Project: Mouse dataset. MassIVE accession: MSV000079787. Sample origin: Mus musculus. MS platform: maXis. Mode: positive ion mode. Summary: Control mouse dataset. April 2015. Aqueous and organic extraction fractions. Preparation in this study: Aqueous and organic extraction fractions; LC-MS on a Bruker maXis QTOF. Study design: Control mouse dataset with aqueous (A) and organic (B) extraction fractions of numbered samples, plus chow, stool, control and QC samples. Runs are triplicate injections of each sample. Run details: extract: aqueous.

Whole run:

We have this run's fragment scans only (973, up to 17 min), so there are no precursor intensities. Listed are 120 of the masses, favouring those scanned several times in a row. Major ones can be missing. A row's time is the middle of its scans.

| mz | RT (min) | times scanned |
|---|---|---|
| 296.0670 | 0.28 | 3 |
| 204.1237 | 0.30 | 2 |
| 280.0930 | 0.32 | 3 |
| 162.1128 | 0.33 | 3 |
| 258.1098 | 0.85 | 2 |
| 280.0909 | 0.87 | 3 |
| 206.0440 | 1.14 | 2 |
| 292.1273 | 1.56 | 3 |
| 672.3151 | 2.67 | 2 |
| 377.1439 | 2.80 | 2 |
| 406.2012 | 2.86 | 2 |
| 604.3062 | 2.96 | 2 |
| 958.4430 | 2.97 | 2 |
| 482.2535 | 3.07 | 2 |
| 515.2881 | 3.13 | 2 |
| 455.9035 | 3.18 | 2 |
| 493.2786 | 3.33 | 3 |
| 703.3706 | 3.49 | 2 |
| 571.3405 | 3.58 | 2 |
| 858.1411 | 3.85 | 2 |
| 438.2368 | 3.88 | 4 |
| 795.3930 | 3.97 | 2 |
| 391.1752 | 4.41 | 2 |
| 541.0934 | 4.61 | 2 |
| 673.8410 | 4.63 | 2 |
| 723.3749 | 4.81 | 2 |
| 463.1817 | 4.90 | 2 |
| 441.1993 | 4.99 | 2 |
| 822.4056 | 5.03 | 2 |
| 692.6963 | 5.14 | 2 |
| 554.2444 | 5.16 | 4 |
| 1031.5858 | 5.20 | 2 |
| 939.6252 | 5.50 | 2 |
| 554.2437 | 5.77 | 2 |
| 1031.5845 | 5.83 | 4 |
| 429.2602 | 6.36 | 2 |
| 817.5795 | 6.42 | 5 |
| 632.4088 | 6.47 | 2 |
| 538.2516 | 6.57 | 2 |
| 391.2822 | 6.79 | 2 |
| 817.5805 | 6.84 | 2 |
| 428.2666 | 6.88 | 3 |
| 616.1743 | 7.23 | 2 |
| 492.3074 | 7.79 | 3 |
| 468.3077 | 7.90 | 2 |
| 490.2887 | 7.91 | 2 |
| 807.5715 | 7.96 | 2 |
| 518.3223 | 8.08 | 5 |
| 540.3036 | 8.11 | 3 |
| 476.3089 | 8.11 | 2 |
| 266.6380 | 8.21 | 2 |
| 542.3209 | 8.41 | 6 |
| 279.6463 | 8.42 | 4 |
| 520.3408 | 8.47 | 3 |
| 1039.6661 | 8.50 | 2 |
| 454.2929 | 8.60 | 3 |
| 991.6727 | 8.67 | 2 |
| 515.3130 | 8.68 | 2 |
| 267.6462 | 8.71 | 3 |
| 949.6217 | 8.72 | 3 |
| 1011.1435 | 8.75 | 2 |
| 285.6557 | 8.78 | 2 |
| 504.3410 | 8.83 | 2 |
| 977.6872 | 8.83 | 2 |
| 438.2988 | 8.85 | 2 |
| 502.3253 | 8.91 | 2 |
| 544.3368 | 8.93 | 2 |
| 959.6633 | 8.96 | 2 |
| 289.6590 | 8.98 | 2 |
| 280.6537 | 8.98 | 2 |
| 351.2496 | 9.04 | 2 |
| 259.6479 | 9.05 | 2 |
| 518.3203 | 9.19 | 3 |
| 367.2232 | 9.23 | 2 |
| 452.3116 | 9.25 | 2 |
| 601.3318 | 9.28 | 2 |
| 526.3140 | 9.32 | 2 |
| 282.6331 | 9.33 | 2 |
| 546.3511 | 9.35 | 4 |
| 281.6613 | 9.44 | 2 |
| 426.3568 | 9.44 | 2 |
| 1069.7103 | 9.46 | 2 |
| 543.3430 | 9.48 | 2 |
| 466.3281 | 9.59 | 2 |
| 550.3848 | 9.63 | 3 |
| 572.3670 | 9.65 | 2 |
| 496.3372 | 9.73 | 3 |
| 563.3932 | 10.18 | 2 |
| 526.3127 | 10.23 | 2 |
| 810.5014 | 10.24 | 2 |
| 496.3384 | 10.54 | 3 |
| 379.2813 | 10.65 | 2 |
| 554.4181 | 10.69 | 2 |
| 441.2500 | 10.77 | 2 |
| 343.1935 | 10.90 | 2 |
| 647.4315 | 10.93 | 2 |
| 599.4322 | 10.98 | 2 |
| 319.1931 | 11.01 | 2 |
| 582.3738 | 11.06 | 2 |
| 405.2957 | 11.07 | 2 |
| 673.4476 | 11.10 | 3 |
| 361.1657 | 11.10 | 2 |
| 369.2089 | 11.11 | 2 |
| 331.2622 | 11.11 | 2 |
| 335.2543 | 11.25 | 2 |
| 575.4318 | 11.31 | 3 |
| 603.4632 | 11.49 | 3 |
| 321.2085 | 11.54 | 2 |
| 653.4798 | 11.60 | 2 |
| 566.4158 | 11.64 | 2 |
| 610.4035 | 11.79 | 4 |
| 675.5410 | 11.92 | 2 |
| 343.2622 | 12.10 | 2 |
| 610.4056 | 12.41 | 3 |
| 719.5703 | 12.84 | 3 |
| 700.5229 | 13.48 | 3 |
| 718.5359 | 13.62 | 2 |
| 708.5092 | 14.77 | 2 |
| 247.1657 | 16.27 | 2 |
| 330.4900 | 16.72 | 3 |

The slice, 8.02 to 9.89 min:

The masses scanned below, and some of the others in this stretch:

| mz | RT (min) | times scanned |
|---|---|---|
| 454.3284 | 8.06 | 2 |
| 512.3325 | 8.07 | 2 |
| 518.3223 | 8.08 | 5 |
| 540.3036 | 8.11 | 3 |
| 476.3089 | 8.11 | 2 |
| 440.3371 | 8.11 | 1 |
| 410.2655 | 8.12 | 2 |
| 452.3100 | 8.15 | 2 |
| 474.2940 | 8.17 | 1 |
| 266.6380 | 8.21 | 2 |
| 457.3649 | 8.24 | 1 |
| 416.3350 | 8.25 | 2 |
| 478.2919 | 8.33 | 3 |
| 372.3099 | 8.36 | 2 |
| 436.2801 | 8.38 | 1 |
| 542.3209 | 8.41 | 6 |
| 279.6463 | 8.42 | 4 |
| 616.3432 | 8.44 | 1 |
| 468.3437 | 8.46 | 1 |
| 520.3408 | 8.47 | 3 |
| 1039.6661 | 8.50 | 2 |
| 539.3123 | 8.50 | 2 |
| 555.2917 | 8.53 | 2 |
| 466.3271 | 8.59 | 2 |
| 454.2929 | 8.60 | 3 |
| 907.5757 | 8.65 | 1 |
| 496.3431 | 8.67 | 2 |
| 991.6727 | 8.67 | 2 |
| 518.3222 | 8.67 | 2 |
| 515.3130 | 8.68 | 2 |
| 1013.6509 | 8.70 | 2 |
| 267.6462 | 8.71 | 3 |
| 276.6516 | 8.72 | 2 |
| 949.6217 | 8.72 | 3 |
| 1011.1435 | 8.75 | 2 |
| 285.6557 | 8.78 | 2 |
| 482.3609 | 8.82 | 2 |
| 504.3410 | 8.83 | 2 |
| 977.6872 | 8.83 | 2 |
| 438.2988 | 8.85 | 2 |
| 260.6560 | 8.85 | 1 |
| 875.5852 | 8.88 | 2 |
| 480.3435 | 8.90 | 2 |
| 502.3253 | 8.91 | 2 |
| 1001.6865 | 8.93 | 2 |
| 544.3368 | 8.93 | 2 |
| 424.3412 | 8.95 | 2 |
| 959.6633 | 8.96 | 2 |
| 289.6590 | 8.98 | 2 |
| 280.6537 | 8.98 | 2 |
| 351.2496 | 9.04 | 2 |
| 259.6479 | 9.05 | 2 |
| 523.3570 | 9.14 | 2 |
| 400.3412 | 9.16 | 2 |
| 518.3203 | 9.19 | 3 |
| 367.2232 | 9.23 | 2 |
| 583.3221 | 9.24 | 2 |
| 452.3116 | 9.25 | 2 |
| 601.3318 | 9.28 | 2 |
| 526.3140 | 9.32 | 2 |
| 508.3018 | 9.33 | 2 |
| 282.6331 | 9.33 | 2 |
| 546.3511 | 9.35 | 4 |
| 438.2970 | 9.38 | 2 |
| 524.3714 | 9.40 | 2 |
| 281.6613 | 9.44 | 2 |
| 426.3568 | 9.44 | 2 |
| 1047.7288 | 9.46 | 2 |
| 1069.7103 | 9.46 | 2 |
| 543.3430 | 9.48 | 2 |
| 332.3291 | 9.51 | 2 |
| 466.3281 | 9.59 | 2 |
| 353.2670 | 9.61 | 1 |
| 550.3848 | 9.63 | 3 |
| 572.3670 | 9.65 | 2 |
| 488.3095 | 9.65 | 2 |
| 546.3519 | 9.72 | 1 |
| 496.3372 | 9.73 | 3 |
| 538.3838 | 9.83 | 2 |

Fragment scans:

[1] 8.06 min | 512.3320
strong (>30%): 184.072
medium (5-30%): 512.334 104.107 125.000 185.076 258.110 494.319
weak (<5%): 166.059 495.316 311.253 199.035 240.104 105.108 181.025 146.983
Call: Tentatively the lipid LPC 16:0;O (C24H50NO8P, [M+H]+). Confidence 0.95.
Fragment ions:
  104.107 = C5H14NO+
  125.000 = C2H6O4P+
  184.072 = C5H15NO4P+
  258.110 = C8H21NO6P+
  494.319 = C24H49NO7P+ (H2O lost)
  512.334 = C24H51NO8P+ precursor

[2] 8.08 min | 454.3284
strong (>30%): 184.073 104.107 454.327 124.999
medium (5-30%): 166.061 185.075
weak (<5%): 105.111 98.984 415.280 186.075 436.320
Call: Probably LPC O-14:0, C22H48NO6P, as [M+H]+. Confidence 0.78.
Fragment ions:
  104.107 = C5H14NO+
  124.999 = C2H6O4P+
  166.061 = C5H13NO3P+
  184.073 = C5H15NO4P+
  454.327 = C22H49NO6P+ precursor

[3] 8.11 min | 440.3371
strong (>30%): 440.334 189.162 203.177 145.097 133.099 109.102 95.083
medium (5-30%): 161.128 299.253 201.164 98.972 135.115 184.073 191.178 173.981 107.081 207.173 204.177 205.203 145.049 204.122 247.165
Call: By mass alone: 109.102 C8H13+, 107.081 C3H11N2O2+. No confident formula. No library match.

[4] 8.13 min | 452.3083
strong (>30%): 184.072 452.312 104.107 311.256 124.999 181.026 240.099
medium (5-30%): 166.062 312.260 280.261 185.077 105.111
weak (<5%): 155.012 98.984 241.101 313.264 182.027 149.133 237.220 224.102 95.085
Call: Tentatively the lipid LPC O-14:1 (C22H46NO6P, [M+H]+). Confidence 0.60.
Fragment ions:
  104.107 = C5H14NO+
  124.999 = C2H6O4P+
  166.062 = C5H13NO3P+
  181.026 = C5H10O5P+
  184.072 = C5H15NO4P+
  240.099 = C8H19NO5P+
  311.256 = C19H35O3+
  452.312 = C22H47NO6P+ precursor

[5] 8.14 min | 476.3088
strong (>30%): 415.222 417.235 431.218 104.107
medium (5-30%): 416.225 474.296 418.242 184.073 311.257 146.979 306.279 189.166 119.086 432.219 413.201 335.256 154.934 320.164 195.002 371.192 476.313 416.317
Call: Appears at about the same time as scan 2, and together they fit one molecule, C22H48NO6P, as [M+H]+ there and [M+Na]+ here. The ion is then C22H48NNaO6P+.

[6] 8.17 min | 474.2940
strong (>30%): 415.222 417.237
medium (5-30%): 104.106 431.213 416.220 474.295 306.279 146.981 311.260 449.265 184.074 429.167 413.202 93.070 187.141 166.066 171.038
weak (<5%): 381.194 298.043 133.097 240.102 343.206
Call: Appears at about the same time as scan 4, and the two masses fit one molecule, C22H46NO6P, as [M+H]+ there and [M+Na]+ here. Probably LPC O-14:1, C22H46NO6P, as [M+Na]+. Confidence 0.81.
Fragment ions:
  93.070 = C7H9+
  104.106 = C5H14NO+
  146.981 = C2H5NaO4P+
  306.279 = C20H36NO+
  415.222 = C19H37NaO6P+ (C3H9N lost)
  417.237 = C19H39NaO6P+ (C3H7N lost)
  474.295 = C22H46NNaO6P+ precursor

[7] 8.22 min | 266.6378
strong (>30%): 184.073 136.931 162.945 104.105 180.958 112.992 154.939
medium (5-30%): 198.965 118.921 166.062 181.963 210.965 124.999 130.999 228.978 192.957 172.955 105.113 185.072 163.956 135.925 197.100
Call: No confident formula. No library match.

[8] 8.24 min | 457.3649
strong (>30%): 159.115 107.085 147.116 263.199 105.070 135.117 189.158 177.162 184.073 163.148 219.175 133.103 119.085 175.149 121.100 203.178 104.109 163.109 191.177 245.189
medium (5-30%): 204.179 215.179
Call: By mass alone: 163.148 C12H19+, 147.116 C11H15+, 135.117 C10H15+, 119.085 C9H11+, 107.085 C8H11+, 105.070 C8H9+. No confident formula. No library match.

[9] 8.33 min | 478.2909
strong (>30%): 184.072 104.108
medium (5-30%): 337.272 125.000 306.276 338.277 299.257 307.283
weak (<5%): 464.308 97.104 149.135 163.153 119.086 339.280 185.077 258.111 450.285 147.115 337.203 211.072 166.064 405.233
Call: Ion formula C23H45NO7P+; adduct and structure open. Confidence 1.00. Class: Glycerophospholipids.
Fragment ions:
  104.108 = C5H14NO+
  125.000 = C2H6O4P+
  184.072 = C5H15NO4P+
  299.257 = C18H35O3+
  337.272 = C21H37O3+

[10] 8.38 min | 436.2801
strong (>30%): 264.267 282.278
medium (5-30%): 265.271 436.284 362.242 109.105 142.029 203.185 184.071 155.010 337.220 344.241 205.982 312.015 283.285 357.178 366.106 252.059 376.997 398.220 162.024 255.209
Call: Ion formula probably C21H43NO6P+. Confidence 0.60.
Fragment ions:
  155.010 = C3H8O5P+
  255.209 = C19H27+
  264.267 = C18H34N+
  282.278 = C18H36NO+
  362.242 = C18H37NO4P+ (C3H6O2 lost)
  436.284 = C21H43NO6P+ precursor

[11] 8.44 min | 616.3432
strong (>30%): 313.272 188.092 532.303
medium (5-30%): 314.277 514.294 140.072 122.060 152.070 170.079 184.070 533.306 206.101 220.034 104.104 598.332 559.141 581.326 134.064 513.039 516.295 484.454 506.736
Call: Ion formula probably C27H55NO12P+. Confidence 0.59. Class: Glycerophospholipids.
Fragment ions:
  122.060 = C7H8NO+
  152.070 = C8H10NO2+
  188.092 = C8H14NO4+
  206.101 = C8H16NO5+
  313.272 = C19H37O3+
  514.294 = C26H45NO7P+
  516.295 = C22H47NO10P+
  532.303 = C26H47NO8P+
  598.332 = C27H53NO11P+ (H2O lost)
Structure candidates for C27H54NO12P [M+H]+, most likely first:
  CCCCCCCCCCCCCCCC(=O)OCC(O)COP(=O)(O)OCCNCC1(O)OCC(O)C(O)C1O (20%)
  CCCCCCCCCCCCCCCC(=O)OC(CO)COP(=O)(O)OCCNCC1(O)OCC(O)C(O)C1O (11%)
  other (69%)

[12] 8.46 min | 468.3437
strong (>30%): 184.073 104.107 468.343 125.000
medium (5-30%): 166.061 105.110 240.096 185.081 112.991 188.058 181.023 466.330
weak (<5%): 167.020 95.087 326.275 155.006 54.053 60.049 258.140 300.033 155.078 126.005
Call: Tentatively the lipid LPC O-15:0 (C23H50NO6P, [M+H]+). Confidence 0.58.
Fragment ions:
  104.107 = C5H14NO+
  125.000 = C2H6O4P+
  166.061 = C5H13NO3P+
  184.073 = C5H15NO4P+
  468.343 = C23H51NO6P+ precursor

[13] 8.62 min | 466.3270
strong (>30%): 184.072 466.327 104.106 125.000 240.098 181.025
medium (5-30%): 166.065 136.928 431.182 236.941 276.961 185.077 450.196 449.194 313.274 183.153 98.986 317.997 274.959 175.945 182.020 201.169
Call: Probably LPC O-15:1, C23H48NO6P, as [M+H]+. Confidence 0.76.
Fragment ions:
  104.106 = C5H14NO+
  125.000 = C2H6O4P+
  181.025 = C5H10O5P+
  182.020 = C4H9NO5P+
  184.072 = C5H15NO4P+
  240.098 = C8H19NO5P+
  313.274 = C19H37O3+
  466.327 = C23H49NO6P+ precursor

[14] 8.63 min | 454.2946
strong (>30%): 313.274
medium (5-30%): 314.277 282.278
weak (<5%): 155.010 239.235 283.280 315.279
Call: [M+H]+ of LPE 16:0, C21H44NO7P; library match, given at the level the spectrum supports. Compound class: lysophosphatidylethanolamine.
Fragment ions:
  155.010 = C3H8O5P+
  239.235 = C16H31O+
  282.278 = C18H36NO+
  313.274 = C19H37O3+

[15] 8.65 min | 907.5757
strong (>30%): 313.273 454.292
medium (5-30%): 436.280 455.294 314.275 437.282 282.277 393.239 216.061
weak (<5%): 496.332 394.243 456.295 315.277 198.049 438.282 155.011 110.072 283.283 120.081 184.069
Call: Elutes with scan 14, and together they fit one molecule, C21H44NO7P, as [M+H]+ there and [2M+H]+ here. So this ion is probably C42H89N2O14P2+.
Fragment ions:
  216.061 = C5H15NO6P+
  282.277 = C18H36NO+
  313.273 = C19H37O3+
  436.280 = C21H43NO6P+

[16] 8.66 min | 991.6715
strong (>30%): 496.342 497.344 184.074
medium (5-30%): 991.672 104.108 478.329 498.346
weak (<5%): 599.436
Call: Ion formula C48H101N2O14P2+; adduct and structure open. Confidence 0.98.
Fragment ions:
  104.108 = C5H14NO+
  991.672 = C48H101N2O14P2+ precursor

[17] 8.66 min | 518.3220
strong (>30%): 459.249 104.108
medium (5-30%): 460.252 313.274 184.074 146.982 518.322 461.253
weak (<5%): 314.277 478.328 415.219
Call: [M+Na]+ of LPC 16:0, C24H50NO7P. Confidence 0.96.
Fragment ions:
  104.108 = C5H14NO+
  146.982 = C2H5NaO4P+
  313.274 = C19H37O3+
  459.249 = C21H41NaO7P+ (C3H9N lost)
  518.322 = C24H50NNaO7P+ precursor

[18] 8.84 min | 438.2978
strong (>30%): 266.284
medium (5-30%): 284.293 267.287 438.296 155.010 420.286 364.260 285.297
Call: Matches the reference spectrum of LPE O-16:1: C21H44NO6P, ion [M+H]+. The chain is known only by its carbons and double bonds. Class: ether lysophosphatidylethanolamine.
Fragment ions:
  155.010 = C3H8O5P+
  266.284 = C18H36N+
  284.293 = C18H38NO+
  364.260 = C18H39NO4P+ (C3H6O2 lost)
  420.286 = C21H43NO5P+ (H2O lost)
  438.296 = C21H45NO6P+ precursor

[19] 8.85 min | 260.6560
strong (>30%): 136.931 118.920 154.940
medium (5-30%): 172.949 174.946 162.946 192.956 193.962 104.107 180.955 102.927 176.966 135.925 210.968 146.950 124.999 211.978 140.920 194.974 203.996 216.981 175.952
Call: Likely inorganic or metal-containing ion. Confidence 0.80.

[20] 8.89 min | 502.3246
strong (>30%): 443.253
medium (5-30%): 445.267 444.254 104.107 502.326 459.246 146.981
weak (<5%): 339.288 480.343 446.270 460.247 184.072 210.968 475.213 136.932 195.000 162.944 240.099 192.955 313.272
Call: Tentative: LPC O-16:1 (C24H50NO6P, [M+Na]+).
Fragment ions:
  104.107 = C5H14NO+
  146.981 = C2H5NaO4P+
  443.253 = C21H41NaO6P+ (C3H9N lost)
  445.267 = C21H43NaO6P+ (C3H7N lost)
  502.326 = C24H50NNaO6P+ precursor

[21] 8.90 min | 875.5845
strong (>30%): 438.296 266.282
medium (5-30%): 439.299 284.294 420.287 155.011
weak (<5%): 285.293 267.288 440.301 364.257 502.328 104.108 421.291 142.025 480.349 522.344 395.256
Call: Elutes with scan 18, and the two masses fit one molecule, C21H44NO6P, as [M+H]+ there and [2M+H]+ here. The ion is then C42H89N2O12P2+.
Fragment ions:
  266.282 = C18H36N+
  284.294 = C18H38NO+

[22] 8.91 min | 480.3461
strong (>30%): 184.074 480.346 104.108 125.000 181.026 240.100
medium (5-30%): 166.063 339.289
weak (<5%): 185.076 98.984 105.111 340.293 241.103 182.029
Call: Appears at about the same time as scan 20, and the two masses fit one molecule, C24H50NO6P, as [M+Na]+ there and [M+H]+ here. So this ion is probably C24H51NO6P+.
Fragment ions:
  104.108 = C5H14NO+
  125.000 = C2H6O4P+
  166.063 = C5H13NO3P+
  181.026 = C5H10O5P+
  339.289 = C21H39O3+
  480.346 = C24H51NO6P+ precursor

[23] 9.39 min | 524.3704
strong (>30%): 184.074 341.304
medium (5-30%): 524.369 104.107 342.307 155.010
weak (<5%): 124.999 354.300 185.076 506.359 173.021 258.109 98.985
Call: Level 3: LPC 18:0 | C26H54NO7P | [M+H]+.
Fragment ions:
  104.107 = C5H14NO+
  124.999 = C2H6O4P+
  155.010 = C3H8O5P+
  184.074 = C5H15NO4P+
  341.304 = C21H41O3+
  354.300 = C21H40NO3+
  506.359 = C26H53NO6P+ (H2O lost)
  524.369 = C26H55NO7P+ precursor

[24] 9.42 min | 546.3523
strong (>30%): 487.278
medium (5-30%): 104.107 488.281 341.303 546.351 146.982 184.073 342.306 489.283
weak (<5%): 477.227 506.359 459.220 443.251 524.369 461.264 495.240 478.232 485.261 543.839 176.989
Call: Comes out with scan 23, and together they fit one molecule, C26H54NO7P, as [M+H]+ there and [M+Na]+ here. Level 3: C26H54NO7P | [M+Na]+ | LPC 18:0 or isomer. Compound class: lysophosphatidylcholine.
Fragment ions:
  104.107 = C5H14NO+
  146.982 = C2H5NaO4P+
  341.303 = C21H41O3+
  443.251 = C21H41NaO6P+
  487.278 = C23H45NaO7P+ (C3H9N lost)

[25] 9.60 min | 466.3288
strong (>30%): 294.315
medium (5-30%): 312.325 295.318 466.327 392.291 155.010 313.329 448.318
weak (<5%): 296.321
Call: Likely formula C23H48NO6P ([M+H]+, ion C23H49NO6P+). Confidence 0.98. Class: Glycerophospholipids.
Fragment ions:
  155.010 = C3H8O5P+
  294.315 = C20H40N+
  312.325 = C20H42NO+
  392.291 = C20H43NO4P+ (C3H6O2 lost)
  448.318 = C23H47NO5P+ (H2O lost)
  466.327 = C23H49NO6P+ precursor
Structure candidates for C23H48NO6P [M+H]+, most likely first:
  CCCCCCCCC=CCCCCCCCCNCCOP(=O)(O)OCC(O)CO (in silico) (9%)
  other (91%)

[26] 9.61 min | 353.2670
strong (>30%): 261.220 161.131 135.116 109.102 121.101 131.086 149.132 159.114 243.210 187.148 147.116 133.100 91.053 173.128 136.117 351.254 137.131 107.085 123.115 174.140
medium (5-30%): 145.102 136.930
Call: Likely formula C21H36O4 ([M+H]+, ion C21H37O4+). Confidence 1.00. Class: Fatty Acyls.
Fragment ions:
  91.053 = C7H7+
  107.085 = C8H11+
  121.101 = C9H13+
  133.100 = C10H13+
  135.116 = C10H15+
  147.116 = C11H15+
  149.132 = C11H17+
  161.131 = C12H17+
  174.140 = C13H18+•
  187.148 = C14H19+
  243.210 = C18H27+
  261.220 = C18H29O+ (C3H8O3 lost)

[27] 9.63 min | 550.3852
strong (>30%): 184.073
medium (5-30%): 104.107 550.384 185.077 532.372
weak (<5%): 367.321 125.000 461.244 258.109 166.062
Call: Level 3: LPC 20:1 | C28H56NO7P | [M+H]+.
Fragment ions:
  104.107 = C5H14NO+
  184.073 = C5H15NO4P+
  367.321 = C23H43O3+
  532.372 = C28H55NO6P+ (H2O lost)
  550.384 = C28H57NO7P+ precursor

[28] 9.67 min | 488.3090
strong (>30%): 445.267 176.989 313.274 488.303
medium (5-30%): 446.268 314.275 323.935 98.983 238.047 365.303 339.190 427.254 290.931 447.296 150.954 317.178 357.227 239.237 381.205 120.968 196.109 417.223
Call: Elutes with scan 25, and the two masses fit one molecule, C23H48NO6P, as [M+H]+ there and [M+Na]+ here. Probably LPE O-18:1, C23H48NO6P, as [M+Na]+.

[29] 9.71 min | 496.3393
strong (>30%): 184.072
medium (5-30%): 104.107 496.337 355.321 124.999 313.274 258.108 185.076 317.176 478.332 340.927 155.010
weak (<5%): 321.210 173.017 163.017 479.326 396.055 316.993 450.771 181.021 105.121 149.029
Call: Ion formula C24H51NO7P+; adduct and structure open. Confidence 0.99.
Fragment ions:
  104.107 = C5H14NO+
  124.999 = C2H6O4P+
  155.010 = C3H8O5P+
  184.072 = C5H15NO4P+
  258.108 = C8H21NO6P+
  313.274 = C19H37O3+
  355.321 = C22H43O3+
  496.337 = C24H51NO7P+ precursor

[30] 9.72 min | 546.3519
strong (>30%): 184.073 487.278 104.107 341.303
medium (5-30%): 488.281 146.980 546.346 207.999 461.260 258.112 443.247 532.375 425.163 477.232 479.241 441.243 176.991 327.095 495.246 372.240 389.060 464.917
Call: Ion formula C26H54NNaO7P+; adduct and structure open. Confidence 0.99. Class: Glycerophospholipids.
Fragment ions:
  104.107 = C5H14NO+
  176.991 = C3H7NaO5P+
  341.303 = C21H41O3+
  461.260 = C21H43NaO7P+ (C5H11N lost)
  487.278 = C23H45NaO7P+ (C3H9N lost)
  546.346 = C26H54NNaO7P+ precursor

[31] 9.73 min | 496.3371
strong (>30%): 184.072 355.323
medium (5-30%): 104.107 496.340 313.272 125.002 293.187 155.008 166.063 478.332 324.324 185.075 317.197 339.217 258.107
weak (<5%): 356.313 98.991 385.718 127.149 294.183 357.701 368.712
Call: Ion formula C24H51NO7P+; adduct and structure open. Confidence 1.00. Class: Glycerophospholipids.
Fragment ions:
  104.107 = C5H14NO+
  166.063 = C5H13NO3P+
  184.072 = C5H15NO4P+
  293.187 = C14H30O4P+
  294.183 = C13H29NO4P+
  313.272 = C19H37O3+
  324.324 = C21H42NO+
  356.313 = C21H42NO3+
  496.340 = C24H51NO7P+ precursor

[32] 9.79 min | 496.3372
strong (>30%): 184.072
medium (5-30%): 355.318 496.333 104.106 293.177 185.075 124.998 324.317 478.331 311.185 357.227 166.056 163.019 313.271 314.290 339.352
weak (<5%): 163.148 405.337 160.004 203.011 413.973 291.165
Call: Ion formula C24H51NO7P+; adduct and structure open. Confidence 1.00. Class: Glycerophospholipids.
Fragment ions:
  104.106 = C5H14NO+
  124.998 = C2H6O4P+
  163.148 = C12H19+
  184.072 = C5H15NO4P+
  313.271 = C19H37O3+
  355.318 = C22H43O3+
  478.331 = C24H49NO6P+ (H2O lost)
  496.333 = C24H51NO7P+ precursor

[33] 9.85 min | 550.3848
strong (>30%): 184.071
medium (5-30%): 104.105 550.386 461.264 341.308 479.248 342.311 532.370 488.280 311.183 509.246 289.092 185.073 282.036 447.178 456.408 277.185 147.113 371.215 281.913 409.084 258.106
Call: Lipid: LPC 20:1 (C28H56NO7P, [M+H]+).

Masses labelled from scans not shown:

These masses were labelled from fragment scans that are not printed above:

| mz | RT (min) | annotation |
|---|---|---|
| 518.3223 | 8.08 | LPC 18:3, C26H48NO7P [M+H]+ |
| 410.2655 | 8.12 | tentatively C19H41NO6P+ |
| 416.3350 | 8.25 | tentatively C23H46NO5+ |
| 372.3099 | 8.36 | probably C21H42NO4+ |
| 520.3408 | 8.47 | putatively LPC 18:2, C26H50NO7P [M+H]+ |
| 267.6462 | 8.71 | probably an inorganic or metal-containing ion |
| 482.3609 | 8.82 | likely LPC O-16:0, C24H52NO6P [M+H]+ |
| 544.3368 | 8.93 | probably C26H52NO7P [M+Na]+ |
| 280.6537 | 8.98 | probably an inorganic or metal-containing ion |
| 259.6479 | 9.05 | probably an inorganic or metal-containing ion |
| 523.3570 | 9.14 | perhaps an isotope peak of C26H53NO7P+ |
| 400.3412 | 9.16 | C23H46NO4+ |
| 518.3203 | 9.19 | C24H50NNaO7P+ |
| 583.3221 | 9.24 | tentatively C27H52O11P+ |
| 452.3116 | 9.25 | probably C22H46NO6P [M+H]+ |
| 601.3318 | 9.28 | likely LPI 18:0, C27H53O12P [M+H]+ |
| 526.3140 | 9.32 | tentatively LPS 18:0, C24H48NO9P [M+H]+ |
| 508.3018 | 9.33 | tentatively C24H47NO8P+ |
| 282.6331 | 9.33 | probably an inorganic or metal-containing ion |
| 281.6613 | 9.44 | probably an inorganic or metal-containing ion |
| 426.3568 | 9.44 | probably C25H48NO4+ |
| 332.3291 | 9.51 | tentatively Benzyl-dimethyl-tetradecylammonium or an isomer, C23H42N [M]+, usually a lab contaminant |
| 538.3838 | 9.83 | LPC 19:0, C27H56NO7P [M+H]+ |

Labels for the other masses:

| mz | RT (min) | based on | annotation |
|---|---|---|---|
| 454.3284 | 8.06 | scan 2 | likely LPC O-14:0, C22H48NO6P [M+H]+ |
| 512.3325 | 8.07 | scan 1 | tentatively LPC 16:0;O, C24H50NO8P [M+H]+ |
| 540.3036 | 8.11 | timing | probably [M+Na]+ of the molecule that gives 518.3223 (LPC 18:3) |
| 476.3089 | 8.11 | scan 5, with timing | probably [M+Na]+ of the molecule that gives 454.3284 (likely LPC O-14:0) |
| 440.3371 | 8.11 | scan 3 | unknown |
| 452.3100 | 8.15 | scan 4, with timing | probably [M+H]+ of the molecule that gives 474.2940 (likely LPC O-14:1) |
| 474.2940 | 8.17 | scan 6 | likely LPC O-14:1, C22H46NO6P [M+Na]+ |
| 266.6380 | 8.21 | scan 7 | unknown |
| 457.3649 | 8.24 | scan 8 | unknown |
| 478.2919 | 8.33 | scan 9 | C23H45NO7P+ |
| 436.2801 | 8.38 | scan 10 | tentatively C21H43NO6P+ |
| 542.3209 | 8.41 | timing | probably [M+Na]+ of the molecule that gives 520.3408 (putatively LPC 18:2) |
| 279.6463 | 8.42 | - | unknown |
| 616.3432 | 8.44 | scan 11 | tentatively C27H55NO12P+ |
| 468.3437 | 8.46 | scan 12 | tentatively LPC O-15:0, C23H50NO6P [M+H]+ |
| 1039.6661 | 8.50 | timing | probably [2M+H]+ of the molecule that gives 520.3408 (putatively LPC 18:2) |
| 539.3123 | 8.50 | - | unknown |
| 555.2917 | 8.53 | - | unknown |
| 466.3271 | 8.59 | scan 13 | likely LPC O-15:1, C23H48NO6P [M+H]+ |
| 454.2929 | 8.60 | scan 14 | putatively LPE 16:0, C21H44NO7P [M+H]+ |
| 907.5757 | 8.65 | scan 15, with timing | probably [2M+H]+ of the molecule that gives 454.2929 (putatively LPE 16:0) |
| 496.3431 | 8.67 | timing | probably [M+H]+ of the molecule that gives 518.3222 (LPC 16:0) |
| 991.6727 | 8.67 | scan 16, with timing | probably [2M+H]+ of the molecule that gives 518.3222 (LPC 16:0) |
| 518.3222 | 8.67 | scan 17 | LPC 16:0, C24H50NO7P [M+Na]+ |
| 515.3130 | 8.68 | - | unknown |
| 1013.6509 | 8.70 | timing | probably [2M+Na]+ of the molecule that gives 518.3222 (LPC 16:0) |
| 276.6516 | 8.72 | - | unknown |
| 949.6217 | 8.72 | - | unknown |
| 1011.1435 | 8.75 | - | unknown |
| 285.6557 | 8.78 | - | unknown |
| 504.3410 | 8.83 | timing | probably [M+Na]+ of the molecule that gives 482.3609 (likely LPC O-16:0) |
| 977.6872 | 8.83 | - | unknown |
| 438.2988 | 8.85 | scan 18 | putatively LPE O-16:1, C21H44NO6P [M+H]+ |
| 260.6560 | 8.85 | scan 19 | probably an inorganic or metal-containing ion |
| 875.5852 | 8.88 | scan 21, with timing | probably [2M+H]+ of the molecule that gives 438.2988 (putatively LPE O-16:1) |
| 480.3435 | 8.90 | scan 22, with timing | probably [M+H]+ of the molecule that gives 502.3253 (tentatively LPC O-16:1 or an isomer) |
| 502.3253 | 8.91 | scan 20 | tentatively LPC O-16:1 or an isomer, C24H50NO6P [M+Na]+ |
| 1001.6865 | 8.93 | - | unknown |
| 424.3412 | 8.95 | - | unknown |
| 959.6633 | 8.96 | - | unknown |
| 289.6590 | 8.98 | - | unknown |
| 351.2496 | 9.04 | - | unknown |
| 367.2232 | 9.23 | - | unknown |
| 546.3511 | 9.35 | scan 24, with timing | probably [M+Na]+ of the molecule that gives 524.3714 (LPC 18:0) |
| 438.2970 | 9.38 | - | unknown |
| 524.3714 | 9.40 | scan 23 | LPC 18:0, C26H54NO7P [M+H]+ |
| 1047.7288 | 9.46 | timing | probably [2M+H]+ of the molecule that gives 524.3714 (LPC 18:0) |
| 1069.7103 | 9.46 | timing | probably [2M+Na]+ of the molecule that gives 524.3714 (LPC 18:0) |
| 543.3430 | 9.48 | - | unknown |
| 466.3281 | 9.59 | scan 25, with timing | probably [M+H]+ of the molecule that gives 488.3095 (likely LPE O-18:1) |
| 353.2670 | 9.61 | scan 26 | probably C21H36O4 [M+H]+ |
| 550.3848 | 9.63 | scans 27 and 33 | LPC 20:1, C28H56NO7P [M+H]+ |
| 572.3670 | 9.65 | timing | probably [M+Na]+ of the molecule that gives 550.3848 (LPC 20:1) |
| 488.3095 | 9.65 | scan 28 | likely LPE O-18:1, C23H48NO6P [M+Na]+ |
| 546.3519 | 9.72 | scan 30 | C26H54NNaO7P+ |
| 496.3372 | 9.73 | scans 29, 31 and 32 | C24H51NO7P+ |

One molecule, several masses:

- At 8.06 min, 2 masses probably come from one molecule, likely LPC O-14:0 (C22H48NO6P): 454.3284 [M+H]+ and 476.3089 [M+Na]+.
- At 8.08 min, 2 masses probably come from one molecule, LPC 18:3 (C26H48NO7P): 518.3223 [M+H]+ and 540.3036 [M+Na]+.
- At 8.17 min, 2 masses probably come from one molecule, likely LPC O-14:1 (C22H46NO6P): 474.2940 [M+Na]+ and 452.3100 [M+H]+.
- At 8.47 min, 3 masses probably come from one molecule, putatively LPC 18:2 (C26H50NO7P): 520.3408 [M+H]+, 542.3209 [M+Na]+ and 1039.6661 [2M+H]+.
- At 8.60 min, 2 masses probably come from one molecule, putatively LPE 16:0 (C21H44NO7P): 454.2929 [M+H]+ and 907.5757 [2M+H]+.
- At 8.67 min, 4 masses probably come from one molecule, LPC 16:0 (C24H50NO7P): 518.3222 [M+Na]+, 496.3431 [M+H]+, 991.6727 [2M+H]+ and 1013.6509 [2M+Na]+.
- At 8.82 min, 2 masses probably come from one molecule, likely LPC O-16:0 (C24H52NO6P): 482.3609 [M+H]+ and 504.3410 [M+Na]+.
- At 8.85 min, 2 masses probably come from one molecule, putatively LPE O-16:1 (C21H44NO6P): 438.2988 [M+H]+ and 875.5852 [2M+H]+.
- At 8.91 min, 2 masses probably come from one molecule, tentatively LPC O-16:1 or an isomer (C24H50NO6P): 502.3253 [M+Na]+ and 480.3435 [M+H]+.
- At 9.40 min, 4 masses probably come from one molecule, LPC 18:0 (C26H54NO7P): 524.3714 [M+H]+, 546.3511 [M+Na]+, 1047.7288 [2M+H]+ and 1069.7103 [2M+Na]+.
- At 9.63 min, 2 masses probably come from one molecule, LPC 20:1 (C28H56NO7P): 550.3848 [M+H]+ and 572.3670 [M+Na]+.
- At 9.65 min, 2 masses probably come from one molecule, likely LPE O-18:1 (C23H48NO6P): 488.3095 [M+Na]+ and 466.3281 [M+H]+.